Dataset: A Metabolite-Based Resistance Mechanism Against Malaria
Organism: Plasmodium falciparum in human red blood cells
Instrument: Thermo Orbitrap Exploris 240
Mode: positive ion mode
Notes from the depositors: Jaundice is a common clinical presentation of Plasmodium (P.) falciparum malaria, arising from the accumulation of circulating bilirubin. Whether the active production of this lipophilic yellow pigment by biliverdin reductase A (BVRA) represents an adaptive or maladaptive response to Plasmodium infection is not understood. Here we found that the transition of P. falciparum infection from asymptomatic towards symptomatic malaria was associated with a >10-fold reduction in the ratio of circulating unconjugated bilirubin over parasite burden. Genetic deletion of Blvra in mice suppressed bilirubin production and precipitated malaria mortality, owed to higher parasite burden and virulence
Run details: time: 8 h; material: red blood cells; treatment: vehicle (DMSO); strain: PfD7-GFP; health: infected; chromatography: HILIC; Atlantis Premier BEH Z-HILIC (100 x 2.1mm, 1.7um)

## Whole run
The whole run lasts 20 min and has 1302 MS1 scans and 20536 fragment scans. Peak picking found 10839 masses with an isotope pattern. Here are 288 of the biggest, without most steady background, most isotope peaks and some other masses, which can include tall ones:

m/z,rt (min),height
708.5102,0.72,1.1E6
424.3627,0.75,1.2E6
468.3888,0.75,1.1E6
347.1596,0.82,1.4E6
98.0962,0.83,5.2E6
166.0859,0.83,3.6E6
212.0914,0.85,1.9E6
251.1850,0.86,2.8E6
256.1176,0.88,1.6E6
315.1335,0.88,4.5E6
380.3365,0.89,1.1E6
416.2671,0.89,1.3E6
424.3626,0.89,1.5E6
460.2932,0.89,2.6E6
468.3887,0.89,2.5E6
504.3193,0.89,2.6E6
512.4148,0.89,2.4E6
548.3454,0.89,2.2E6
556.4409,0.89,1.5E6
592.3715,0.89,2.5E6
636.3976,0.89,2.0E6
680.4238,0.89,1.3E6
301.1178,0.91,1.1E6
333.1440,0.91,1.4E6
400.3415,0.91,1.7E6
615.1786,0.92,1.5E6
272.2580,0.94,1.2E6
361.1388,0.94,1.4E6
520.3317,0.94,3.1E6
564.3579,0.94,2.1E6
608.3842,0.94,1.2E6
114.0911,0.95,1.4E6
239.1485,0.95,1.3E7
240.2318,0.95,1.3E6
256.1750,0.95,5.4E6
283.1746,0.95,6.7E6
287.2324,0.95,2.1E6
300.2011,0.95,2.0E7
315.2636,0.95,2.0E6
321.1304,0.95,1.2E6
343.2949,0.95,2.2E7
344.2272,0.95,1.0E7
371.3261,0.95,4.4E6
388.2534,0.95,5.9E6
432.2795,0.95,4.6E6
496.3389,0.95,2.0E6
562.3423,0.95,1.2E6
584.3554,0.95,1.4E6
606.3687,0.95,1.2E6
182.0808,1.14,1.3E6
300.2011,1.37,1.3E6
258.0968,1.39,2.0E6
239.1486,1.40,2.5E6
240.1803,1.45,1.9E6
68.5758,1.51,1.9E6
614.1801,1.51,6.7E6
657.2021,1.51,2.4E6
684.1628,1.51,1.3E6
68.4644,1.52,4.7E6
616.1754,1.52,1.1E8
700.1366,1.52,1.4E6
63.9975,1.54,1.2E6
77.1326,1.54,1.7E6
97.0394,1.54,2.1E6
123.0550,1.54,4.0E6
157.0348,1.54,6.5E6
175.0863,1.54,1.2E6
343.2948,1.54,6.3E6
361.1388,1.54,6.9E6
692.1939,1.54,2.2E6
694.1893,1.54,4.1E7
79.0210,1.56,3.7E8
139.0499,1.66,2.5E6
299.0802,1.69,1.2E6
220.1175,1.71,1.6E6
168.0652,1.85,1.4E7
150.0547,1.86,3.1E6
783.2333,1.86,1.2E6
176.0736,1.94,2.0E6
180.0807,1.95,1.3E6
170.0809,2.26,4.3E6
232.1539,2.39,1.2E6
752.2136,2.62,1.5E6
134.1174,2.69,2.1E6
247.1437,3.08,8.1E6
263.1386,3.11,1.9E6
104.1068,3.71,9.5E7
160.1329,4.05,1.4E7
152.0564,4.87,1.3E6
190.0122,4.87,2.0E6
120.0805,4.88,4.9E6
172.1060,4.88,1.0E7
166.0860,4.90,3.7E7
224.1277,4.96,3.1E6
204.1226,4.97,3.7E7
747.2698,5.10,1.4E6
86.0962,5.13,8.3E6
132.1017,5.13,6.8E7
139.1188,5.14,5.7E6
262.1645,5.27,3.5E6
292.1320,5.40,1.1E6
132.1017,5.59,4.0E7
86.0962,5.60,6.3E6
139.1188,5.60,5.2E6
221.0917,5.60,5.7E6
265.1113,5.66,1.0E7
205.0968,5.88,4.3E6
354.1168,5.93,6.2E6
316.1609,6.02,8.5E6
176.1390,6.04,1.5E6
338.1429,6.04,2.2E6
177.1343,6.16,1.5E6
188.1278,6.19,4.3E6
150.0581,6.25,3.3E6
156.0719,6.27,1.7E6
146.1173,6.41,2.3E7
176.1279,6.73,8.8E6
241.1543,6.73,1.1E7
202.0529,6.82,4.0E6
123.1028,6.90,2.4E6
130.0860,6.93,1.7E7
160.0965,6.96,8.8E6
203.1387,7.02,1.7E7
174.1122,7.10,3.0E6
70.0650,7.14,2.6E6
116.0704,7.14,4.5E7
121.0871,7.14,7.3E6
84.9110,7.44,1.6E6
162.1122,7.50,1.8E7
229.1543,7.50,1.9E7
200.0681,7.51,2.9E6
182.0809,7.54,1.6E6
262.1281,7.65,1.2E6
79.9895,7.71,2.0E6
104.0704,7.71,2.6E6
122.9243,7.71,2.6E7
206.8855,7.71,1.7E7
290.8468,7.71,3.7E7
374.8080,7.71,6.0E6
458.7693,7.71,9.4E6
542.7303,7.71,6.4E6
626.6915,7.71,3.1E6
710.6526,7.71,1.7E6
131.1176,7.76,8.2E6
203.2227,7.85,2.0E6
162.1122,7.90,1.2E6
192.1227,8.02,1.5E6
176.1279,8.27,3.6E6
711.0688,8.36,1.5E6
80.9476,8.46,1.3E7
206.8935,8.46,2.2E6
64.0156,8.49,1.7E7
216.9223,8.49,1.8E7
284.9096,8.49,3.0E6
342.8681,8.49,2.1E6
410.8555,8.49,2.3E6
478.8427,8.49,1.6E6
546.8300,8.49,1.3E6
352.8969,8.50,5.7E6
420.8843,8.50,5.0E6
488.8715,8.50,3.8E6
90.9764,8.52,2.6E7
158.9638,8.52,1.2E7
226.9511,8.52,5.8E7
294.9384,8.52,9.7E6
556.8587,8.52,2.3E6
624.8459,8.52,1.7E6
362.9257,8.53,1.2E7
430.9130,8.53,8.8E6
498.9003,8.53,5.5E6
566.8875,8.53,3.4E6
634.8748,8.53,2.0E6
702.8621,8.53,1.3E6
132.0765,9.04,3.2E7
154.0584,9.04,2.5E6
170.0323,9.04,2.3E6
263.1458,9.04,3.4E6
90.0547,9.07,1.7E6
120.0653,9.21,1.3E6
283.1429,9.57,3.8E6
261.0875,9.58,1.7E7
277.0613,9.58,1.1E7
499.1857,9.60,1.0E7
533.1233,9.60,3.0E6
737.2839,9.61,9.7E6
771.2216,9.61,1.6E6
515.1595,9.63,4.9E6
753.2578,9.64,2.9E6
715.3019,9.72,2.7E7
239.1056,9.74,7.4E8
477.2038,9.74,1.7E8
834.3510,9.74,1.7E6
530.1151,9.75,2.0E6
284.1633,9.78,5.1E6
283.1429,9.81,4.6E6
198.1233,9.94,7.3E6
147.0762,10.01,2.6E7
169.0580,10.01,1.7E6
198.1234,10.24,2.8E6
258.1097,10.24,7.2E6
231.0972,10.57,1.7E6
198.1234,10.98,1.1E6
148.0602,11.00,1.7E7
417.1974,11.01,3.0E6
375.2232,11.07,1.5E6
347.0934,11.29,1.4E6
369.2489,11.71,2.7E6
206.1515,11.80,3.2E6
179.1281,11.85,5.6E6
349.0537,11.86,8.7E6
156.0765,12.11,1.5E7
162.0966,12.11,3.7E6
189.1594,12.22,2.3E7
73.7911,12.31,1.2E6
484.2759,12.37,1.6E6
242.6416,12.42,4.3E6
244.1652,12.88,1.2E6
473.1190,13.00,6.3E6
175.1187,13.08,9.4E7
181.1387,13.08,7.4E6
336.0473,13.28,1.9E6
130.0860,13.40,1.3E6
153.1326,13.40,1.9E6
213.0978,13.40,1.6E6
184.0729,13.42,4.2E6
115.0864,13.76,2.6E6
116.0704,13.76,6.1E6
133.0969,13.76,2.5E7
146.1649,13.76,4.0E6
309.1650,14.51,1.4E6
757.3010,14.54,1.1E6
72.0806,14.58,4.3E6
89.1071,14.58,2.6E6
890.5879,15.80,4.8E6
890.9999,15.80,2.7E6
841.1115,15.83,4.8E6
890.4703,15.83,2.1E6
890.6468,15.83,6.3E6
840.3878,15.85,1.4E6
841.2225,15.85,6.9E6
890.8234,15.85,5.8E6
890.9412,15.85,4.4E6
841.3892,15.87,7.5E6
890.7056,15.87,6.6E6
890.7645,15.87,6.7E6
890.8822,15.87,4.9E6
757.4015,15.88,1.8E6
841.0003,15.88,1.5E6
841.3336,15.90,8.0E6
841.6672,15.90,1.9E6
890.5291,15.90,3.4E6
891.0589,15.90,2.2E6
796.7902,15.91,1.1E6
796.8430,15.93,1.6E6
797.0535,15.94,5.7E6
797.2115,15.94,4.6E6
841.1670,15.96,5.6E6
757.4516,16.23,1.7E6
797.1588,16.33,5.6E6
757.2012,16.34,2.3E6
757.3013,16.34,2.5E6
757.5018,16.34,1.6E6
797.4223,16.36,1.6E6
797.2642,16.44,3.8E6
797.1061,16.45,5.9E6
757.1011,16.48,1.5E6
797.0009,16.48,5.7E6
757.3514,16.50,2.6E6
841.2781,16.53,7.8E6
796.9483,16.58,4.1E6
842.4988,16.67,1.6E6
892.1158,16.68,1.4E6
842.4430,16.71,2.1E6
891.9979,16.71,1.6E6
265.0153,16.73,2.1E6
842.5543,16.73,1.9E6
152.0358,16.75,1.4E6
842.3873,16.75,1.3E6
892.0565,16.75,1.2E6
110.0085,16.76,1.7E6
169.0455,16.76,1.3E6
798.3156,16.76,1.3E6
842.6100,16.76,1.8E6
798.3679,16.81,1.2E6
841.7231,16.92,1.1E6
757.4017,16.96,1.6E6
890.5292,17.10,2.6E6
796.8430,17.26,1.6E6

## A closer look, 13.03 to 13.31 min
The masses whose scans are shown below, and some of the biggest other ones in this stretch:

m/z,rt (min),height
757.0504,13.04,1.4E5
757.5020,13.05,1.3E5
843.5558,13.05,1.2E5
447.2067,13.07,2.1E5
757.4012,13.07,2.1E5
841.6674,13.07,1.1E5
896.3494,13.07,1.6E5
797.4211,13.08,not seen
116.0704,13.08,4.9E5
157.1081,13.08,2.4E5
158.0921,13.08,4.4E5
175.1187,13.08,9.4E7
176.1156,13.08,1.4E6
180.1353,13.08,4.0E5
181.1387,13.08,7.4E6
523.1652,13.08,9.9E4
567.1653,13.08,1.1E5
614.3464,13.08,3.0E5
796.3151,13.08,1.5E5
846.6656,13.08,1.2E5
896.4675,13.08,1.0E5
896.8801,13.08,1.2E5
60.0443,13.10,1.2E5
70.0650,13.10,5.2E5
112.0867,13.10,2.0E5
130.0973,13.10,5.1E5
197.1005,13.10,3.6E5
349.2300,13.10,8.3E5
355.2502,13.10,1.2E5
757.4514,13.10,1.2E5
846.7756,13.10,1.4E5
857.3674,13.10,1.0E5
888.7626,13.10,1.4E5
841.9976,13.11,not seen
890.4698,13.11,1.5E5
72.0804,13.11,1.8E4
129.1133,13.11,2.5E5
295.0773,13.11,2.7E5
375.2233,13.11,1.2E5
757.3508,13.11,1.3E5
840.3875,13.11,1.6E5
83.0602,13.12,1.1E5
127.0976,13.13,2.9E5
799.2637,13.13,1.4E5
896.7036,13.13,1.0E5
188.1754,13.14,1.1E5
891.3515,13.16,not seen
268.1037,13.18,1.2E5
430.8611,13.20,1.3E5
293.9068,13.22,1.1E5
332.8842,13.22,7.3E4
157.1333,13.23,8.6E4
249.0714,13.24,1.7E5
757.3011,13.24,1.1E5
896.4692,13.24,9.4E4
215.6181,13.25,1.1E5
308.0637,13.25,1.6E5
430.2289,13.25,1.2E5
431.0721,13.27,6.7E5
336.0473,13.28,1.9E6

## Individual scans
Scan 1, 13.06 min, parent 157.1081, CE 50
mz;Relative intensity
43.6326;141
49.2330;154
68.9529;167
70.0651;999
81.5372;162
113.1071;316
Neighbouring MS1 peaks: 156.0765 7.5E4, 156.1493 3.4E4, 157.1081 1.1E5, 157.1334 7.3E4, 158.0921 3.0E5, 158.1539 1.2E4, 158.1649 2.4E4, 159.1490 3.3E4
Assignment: C6H13N4O+; most likely C6H12N4O as [M+H]+. No structure assigned. Estimated probability 0.77.
Ranked candidates for C6H14N4O2 [M+H-H2O]+:
Arginine, NC(N)=NCCCC(N)C(=O)O: 11%
none of these: 89%
Assigned peaks:
m/z 70.0651 C4H8N+

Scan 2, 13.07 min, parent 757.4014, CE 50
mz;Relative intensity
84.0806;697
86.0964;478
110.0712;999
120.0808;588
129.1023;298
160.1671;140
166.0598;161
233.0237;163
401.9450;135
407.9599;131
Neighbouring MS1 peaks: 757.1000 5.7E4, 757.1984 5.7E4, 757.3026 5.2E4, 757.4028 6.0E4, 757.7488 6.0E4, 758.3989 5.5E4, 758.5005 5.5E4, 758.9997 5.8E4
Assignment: Small ions: 129.1023 C6H13N2O+, 120.0808 C8H10N+, 110.0712 C5H8N3+, 86.0964 C5H12N+, 84.0806 C5H10N+. No formula scored well. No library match. The spectrum may be mixed.

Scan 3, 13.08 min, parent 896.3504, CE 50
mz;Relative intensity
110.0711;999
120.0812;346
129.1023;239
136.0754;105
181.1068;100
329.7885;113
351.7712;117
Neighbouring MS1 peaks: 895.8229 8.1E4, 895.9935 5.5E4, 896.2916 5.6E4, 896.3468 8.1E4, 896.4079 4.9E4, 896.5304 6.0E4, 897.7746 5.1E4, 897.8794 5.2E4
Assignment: Small ions: 136.0754 C8H10NO+, 129.1023 C6H13N2O+, 110.0711 C5H8N3+. No formula scored well. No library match. The spectrum may be mixed.

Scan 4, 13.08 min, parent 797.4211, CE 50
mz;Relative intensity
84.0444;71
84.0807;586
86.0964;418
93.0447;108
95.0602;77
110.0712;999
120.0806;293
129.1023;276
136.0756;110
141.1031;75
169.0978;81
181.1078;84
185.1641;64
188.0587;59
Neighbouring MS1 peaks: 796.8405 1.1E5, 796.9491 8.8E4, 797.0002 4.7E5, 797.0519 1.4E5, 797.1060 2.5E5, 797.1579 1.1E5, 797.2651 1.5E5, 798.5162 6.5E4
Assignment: Small ions: 136.0756 C8H10NO+, 129.1023 C6H13N2O+, 120.0806 C8H10N+, 110.0712 C5H8N3+, 95.0602 C5H7N2+, 93.0447 C5H5N2+, 86.0964 C5H12N+, 84.0807 C5H10N+, 84.0444 C4H6NO+. No formula scored well. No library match.

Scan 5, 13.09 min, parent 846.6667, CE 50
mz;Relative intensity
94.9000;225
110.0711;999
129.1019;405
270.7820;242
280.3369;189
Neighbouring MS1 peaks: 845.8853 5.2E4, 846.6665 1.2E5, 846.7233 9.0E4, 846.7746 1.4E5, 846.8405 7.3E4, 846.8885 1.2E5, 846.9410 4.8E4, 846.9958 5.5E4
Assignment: Small ions: 129.1019 C6H13N2O+, 110.0711 C5H8N3+. No formula scored well. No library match. The spectrum may be mixed.

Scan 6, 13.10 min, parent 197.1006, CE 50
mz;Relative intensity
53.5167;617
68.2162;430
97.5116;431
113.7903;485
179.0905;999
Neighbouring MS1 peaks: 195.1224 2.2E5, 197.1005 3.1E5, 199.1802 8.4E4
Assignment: Ion formula C6H14N4NaO2+; adduct and structure open. A better scan would help confirm this. Some main peaks are unassigned, so the spectrum may be mixed.

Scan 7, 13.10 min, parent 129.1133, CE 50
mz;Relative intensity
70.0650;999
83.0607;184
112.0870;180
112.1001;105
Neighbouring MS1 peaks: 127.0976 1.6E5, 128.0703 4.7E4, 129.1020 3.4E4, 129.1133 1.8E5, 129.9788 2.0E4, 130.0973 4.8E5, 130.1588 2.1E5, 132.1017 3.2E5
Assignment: C5H13N4+; most likely C5H12N4 as [M+H]+. No structure assigned. Estimated probability 0.86.
Ranked candidates for C5H12N4 [M+H]+:
N=CCCCNC(=N)N (in silico): 14%
N=C(N)NCCN1CC1 (in silico): 3%
none of these: 83%
Assigned peaks:
m/z 112.0870 C5H10N3+
m/z 83.0607 C4H7N2+
m/z 70.0650 C4H8N+

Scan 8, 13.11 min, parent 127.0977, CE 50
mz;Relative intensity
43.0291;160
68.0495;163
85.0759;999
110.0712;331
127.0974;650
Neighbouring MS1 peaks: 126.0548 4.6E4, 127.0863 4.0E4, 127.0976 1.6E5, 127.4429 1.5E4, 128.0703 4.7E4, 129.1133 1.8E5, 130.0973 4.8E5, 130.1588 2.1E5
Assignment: C5H11N4+; most likely C5H10N4 as [M+H]+. No structure assigned. Estimated probability 0.87. Class: Organonitrogen compounds.
Ranked candidates for C5H10N4 [M+H]+:
2-(3-cyanopropyl)guanidine, N#CCCCN=C(N)N: 49%
5,6-dihydro-1H-pyridazine-2-carboximidamide, N=C(N)N1C=CCCN1: 4%
none of these: 47%
Assigned peaks:
m/z 127.0974 precursor
m/z 110.0712 C5H8N3+
m/z 85.0759 C4H9N2+
m/z 68.0495 C4H6N+

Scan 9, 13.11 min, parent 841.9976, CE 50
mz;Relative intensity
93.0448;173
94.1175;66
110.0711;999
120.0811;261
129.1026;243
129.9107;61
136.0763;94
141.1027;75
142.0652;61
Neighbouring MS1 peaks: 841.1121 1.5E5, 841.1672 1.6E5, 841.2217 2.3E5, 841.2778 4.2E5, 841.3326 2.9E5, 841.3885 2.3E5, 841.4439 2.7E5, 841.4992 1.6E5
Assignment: Small ions: 142.0652 C10H8N+, 129.1026 C6H13N2O+, 120.0811 C8H10N+, 110.0711 C5H8N3+, 93.0448 C5H5N2+. No formula scored well. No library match.

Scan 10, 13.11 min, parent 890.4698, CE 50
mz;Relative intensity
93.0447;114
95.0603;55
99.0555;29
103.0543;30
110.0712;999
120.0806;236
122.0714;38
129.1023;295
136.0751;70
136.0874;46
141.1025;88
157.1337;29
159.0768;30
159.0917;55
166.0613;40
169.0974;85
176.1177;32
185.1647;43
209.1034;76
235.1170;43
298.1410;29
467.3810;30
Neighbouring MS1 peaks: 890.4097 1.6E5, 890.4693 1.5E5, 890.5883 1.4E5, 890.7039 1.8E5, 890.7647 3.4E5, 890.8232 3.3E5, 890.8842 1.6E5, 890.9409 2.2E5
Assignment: Small ions: 169.0974 C8H13N2O2+, 159.0917 C10H11N2+, 141.1025 C7H13N2O+, 136.0751 C8H10NO+, 129.1023 C6H13N2O+, 120.0806 C8H10N+, 110.0712 C5H8N3+, 95.0603 C5H7N2+, 93.0447 C5H5N2+. No formula scored well. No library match. The spectrum may be mixed.

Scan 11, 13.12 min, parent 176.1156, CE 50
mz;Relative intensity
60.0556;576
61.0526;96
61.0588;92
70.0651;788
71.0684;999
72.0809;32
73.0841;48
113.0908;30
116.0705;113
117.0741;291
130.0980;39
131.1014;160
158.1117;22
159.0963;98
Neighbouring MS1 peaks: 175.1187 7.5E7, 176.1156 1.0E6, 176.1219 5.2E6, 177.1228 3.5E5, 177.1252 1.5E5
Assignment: Small ions: 116.0705 C5H10NO2+, 70.0651 C4H8N+. No formula scored well. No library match. The spectrum may be mixed.

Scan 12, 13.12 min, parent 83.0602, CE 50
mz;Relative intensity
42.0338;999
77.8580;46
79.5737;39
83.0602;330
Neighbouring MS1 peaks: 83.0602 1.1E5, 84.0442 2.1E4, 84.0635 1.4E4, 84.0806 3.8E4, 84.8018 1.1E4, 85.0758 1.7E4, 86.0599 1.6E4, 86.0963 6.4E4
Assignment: Ion formula C4H7N2+; adduct and structure open. A better scan would help confirm this. Estimated probability 0.98.
Assigned peaks:
m/z 83.0602 precursor
m/z 42.0338 C2H4N+

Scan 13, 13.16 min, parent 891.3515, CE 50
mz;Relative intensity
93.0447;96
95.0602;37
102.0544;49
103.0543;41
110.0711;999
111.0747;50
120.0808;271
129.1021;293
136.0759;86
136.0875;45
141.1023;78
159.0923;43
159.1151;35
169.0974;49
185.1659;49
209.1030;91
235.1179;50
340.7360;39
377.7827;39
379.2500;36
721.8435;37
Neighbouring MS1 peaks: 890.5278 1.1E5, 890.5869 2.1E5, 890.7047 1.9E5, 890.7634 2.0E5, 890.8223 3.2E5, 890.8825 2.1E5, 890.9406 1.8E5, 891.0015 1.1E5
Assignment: Small ions: 141.1023 C7H13N2O+, 136.0759 C8H10NO+, 129.1021 C6H13N2O+, 120.0808 C8H10N+, 110.0711 C5H8N3+, 93.0447 C5H5N2+. No formula scored well. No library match.

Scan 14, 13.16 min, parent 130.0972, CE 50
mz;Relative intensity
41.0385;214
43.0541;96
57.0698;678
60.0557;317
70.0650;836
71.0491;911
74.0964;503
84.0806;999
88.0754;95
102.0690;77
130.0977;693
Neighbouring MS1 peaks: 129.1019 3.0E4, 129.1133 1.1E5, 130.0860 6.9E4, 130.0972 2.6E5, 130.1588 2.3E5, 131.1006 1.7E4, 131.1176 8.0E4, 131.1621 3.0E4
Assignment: Ion formula C5H12N3O+; adduct and structure open. May be an in-source fragment. Estimated probability 0.98. The spectrum may be mixed.
Assigned peaks:
m/z 130.0977 precursor
m/z 88.0754 C4H10NO+
m/z 74.0964 C4H12N+
m/z 71.0491 C4H7O+
m/z 70.0650 C4H8N+
m/z 57.0698 C4H9+
m/z 43.0541 C3H7+
m/z 41.0385 C3H5+

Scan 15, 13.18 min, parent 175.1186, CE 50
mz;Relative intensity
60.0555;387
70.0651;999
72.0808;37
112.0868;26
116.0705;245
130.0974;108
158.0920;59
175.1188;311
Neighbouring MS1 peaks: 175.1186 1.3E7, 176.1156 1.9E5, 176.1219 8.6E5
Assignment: Comes out with scan 6, and together they fit one molecule, C6H14N4O2, as [M+Na]+ there and [M+H]+ here. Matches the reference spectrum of Arginine. Formula C6H14N4O2, ion [M+H]+, structure N=C(N)NCCCC(N)C(=O)O. Class: Organic acids and derivatives / Carboxylic acids and derivatives.
Assigned peaks:
m/z 175.1188 precursor
m/z 158.0920 C6H12N3O2+
m/z 130.0974 C5H12N3O+
m/z 116.0705 C5H10NO2+
m/z 112.0868 C5H10N3+
m/z 72.0808 C4H10N+
m/z 70.0651 C4H8N+

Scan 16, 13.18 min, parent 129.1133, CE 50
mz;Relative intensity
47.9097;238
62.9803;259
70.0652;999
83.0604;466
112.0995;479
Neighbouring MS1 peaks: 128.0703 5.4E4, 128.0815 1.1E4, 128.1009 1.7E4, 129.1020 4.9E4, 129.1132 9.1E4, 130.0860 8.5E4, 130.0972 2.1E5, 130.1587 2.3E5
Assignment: Ion formula C5H13N4+; adduct and structure open. Estimated probability 0.92.
Ranked candidates for C5H12N4 [M+H]+:
1,2,6,9-tetrazaspiro[4.4]nonane, C1CC2(NCCN2)NN1: 14%
5-(2-aminoethyl)-4,5-dihydro-1H-imidazol-2-amine, NCCC1CN=C(N)N1: 7%
2,4,6,8-tetrazabicyclo[3.3.1]nonane, C1NC2CC(N1)NCN2: 6%
2-pyrrolidin-3-ylguanidine, NC(N)=NC1CCNC1: 4%
none of these: 69%
Assigned peaks:
m/z 83.0604 C4H7N2+
m/z 70.0652 C4H8N+

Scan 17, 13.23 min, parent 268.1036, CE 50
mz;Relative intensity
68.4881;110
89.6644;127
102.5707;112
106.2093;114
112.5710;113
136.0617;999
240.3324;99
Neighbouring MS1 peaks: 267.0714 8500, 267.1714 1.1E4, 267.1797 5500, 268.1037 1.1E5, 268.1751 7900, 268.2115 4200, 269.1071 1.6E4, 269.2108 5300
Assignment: Ion formula C10H14N5O4+; adduct and structure open. A better scan would help confirm this. Estimated probability 0.95.
Ranked candidates for C10H13N5O4 [M+H]+:
2-(hydroxymethyl)-5-(2-imino-1H-purin-9-yl)oxolane-3,4-diol, N=c1nc2c(c[nH]1)ncn2C1OC(CO)C(O)C1O: 13%
Adenosine, Nc1ncnc2c1ncn2C1OC(CO)C(O)C1O: 4%
2-(6-aminopurin-9-yl)oxane-3,4,5-triol, Nc1ncnc2c1ncn2C1OCC(O)C(O)C1O: 4%
none of these: 79%
Assigned peaks:
m/z 136.0617 C5H6N5+

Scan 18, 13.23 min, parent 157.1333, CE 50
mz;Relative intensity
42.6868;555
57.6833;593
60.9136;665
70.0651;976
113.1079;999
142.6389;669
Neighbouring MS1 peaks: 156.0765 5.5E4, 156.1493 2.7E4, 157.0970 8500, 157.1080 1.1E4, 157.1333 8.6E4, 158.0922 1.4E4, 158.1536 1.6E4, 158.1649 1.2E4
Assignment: C8H17N2O+; most likely C8H16N2O as [M+H]+. No structure assigned. Some main peaks are unassigned, so the spectrum may be mixed.

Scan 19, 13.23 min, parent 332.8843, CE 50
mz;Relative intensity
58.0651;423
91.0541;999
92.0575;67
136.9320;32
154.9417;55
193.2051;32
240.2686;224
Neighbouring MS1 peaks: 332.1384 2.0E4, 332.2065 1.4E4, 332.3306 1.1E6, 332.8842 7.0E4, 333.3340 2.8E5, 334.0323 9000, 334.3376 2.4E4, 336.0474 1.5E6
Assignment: Small ions: 91.0541 C7H7+, 58.0651 C3H8N+. No formula scored well. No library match. The spectrum may be mixed.

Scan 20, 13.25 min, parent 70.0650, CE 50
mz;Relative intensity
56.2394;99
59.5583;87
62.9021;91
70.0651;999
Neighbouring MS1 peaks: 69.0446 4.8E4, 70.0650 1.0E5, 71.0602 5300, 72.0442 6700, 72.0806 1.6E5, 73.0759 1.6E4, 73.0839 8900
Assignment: Comes out with scan 15, whose fragments include this mass, so it may be a piece broken off in the ion source. Without that clue: Tentative composition C4H8N+. A better scan would help confirm this.

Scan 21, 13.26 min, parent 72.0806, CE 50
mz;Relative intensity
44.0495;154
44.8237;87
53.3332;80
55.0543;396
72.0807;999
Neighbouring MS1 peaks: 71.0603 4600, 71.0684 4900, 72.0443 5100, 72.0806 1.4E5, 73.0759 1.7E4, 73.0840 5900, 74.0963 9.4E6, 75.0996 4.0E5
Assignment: C4H10N+; most likely C4H9N as [M+H]+. No structure assigned. Estimated probability 0.88.
Ranked candidates:
Pyrrolidine, C1CCNC1 as [M+H]+: 22%
1-aminobutan-2-ol, CCC(O)CN as [M+H-H2O]+: 3%
none of these: 75%
Assigned peaks:
m/z 72.0807 precursor
m/z 55.0543 C4H7+
m/z 44.0495 C2H6N+

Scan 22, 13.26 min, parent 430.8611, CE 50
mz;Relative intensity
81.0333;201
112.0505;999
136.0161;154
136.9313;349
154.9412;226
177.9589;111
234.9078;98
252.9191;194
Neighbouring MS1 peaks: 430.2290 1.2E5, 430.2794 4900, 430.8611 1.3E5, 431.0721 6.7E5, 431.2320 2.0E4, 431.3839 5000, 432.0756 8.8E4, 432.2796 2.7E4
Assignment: Reads as inorganic or metal-containing ion. Estimated probability 0.80. The spectrum may be mixed.

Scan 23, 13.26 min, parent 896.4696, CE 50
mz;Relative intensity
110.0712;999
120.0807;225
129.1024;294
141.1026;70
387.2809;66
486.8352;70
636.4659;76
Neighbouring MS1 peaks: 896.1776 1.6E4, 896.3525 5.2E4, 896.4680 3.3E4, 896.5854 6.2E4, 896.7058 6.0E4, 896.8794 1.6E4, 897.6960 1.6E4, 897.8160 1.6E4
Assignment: Small ions: 141.1026 C7H13N2O+, 129.1024 C6H13N2O+, 120.0807 C8H10N+, 110.0712 C5H8N3+. No formula scored well. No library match. The spectrum may be mixed.

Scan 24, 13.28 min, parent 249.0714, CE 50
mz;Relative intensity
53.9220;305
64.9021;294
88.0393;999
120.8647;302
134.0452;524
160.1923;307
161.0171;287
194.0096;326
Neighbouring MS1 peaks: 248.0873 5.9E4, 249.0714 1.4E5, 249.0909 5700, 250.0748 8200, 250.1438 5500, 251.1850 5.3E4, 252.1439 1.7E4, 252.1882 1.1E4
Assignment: [M+H]+ of C8H12N2O7; a weak lead is Aspartyl-Aspartate, NC(CC(=O)O)C(=O)NC(CC(=O)O)C(=O)O or something close to it. Some main peaks are unassigned, so the spectrum may be mixed.

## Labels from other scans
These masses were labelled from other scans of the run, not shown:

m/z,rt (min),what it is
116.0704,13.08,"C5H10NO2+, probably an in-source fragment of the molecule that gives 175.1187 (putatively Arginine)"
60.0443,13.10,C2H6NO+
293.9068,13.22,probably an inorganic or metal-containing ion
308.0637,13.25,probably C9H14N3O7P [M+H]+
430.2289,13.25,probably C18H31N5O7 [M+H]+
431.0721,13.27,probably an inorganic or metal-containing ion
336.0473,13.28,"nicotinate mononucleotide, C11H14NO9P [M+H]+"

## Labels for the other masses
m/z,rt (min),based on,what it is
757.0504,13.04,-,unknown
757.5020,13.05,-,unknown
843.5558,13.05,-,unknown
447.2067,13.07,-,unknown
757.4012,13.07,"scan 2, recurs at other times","unknown (perhaps background, or a peak's tail)"
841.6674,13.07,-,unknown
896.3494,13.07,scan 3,unknown
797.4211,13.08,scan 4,unknown
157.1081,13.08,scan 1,probably C6H12N4O [M+H]+
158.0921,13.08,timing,probably [M+H-NH3]+ of the molecule that gives 175.1187 (putatively Arginine)
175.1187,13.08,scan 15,"putatively Arginine, C6H14N4O2 [M+H]+"
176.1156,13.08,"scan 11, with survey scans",probably an isotope peak of 175.1187
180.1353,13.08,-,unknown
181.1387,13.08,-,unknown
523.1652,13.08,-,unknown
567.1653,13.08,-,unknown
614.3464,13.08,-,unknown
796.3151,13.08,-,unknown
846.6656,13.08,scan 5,unknown
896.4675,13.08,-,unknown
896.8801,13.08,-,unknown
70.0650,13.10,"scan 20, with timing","C4H8N+, probably an in-source fragment of the molecule that gives 175.1187 (putatively Arginine)"
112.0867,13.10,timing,probably an in-source fragment of the molecule that gives 129.1133 (C5H12N4)
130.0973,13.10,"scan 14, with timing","C5H12N3O+, probably an in-source fragment of the molecule that gives 175.1187 (putatively Arginine)"
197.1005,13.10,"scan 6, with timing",probably [M+Na]+ of the molecule that gives 175.1187 (putatively Arginine)
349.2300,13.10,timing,probably [2M+H]+ of the molecule that gives 175.1187 (putatively Arginine)
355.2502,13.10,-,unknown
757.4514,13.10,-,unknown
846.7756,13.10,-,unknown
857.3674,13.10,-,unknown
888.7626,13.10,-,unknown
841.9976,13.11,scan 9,unknown
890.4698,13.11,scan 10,unknown
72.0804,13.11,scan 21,probably C4H9N [M+H]+
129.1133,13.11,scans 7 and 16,probably C5H12N4 [M+H]+
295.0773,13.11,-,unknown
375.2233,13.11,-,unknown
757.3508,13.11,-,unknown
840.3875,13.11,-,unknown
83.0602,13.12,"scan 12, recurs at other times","probably C4H7N2+ (perhaps background, or a peak's tail)"
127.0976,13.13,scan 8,probably C5H10N4 [M+H]+
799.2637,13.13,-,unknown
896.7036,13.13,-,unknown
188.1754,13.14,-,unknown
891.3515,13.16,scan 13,unknown
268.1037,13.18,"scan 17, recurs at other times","probably C10H14N5O4+ (perhaps background, or a peak's tail)"
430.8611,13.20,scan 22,probably an inorganic or metal-containing ion
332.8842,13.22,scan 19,unknown
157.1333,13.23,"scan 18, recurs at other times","probably C8H16N2O [M+H]+ (the spectrum may be mixed) (perhaps background, or a peak's tail)"
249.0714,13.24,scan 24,"tentatively Aspartyl-Aspartate or an isomer, C8H12N2O7 [M+H]+ (the spectrum may be mixed)"
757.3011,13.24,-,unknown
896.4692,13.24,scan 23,unknown
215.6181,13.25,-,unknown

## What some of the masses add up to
- At 13.08 min, 7 masses probably come from one molecule, putatively Arginine (C6H14N4O2): 175.1187 [M+H]+, 197.1005 [M+Na]+, 349.2300 [2M+H]+, 158.0921 [M+H-NH3]+, 70.0650 fragment, 116.0704 fragment and 130.0973 fragment.
- At 13.11 min, 2 masses probably come from one molecule, C5H12N4: 129.1133 [M+H]+ and 112.0867 fragment.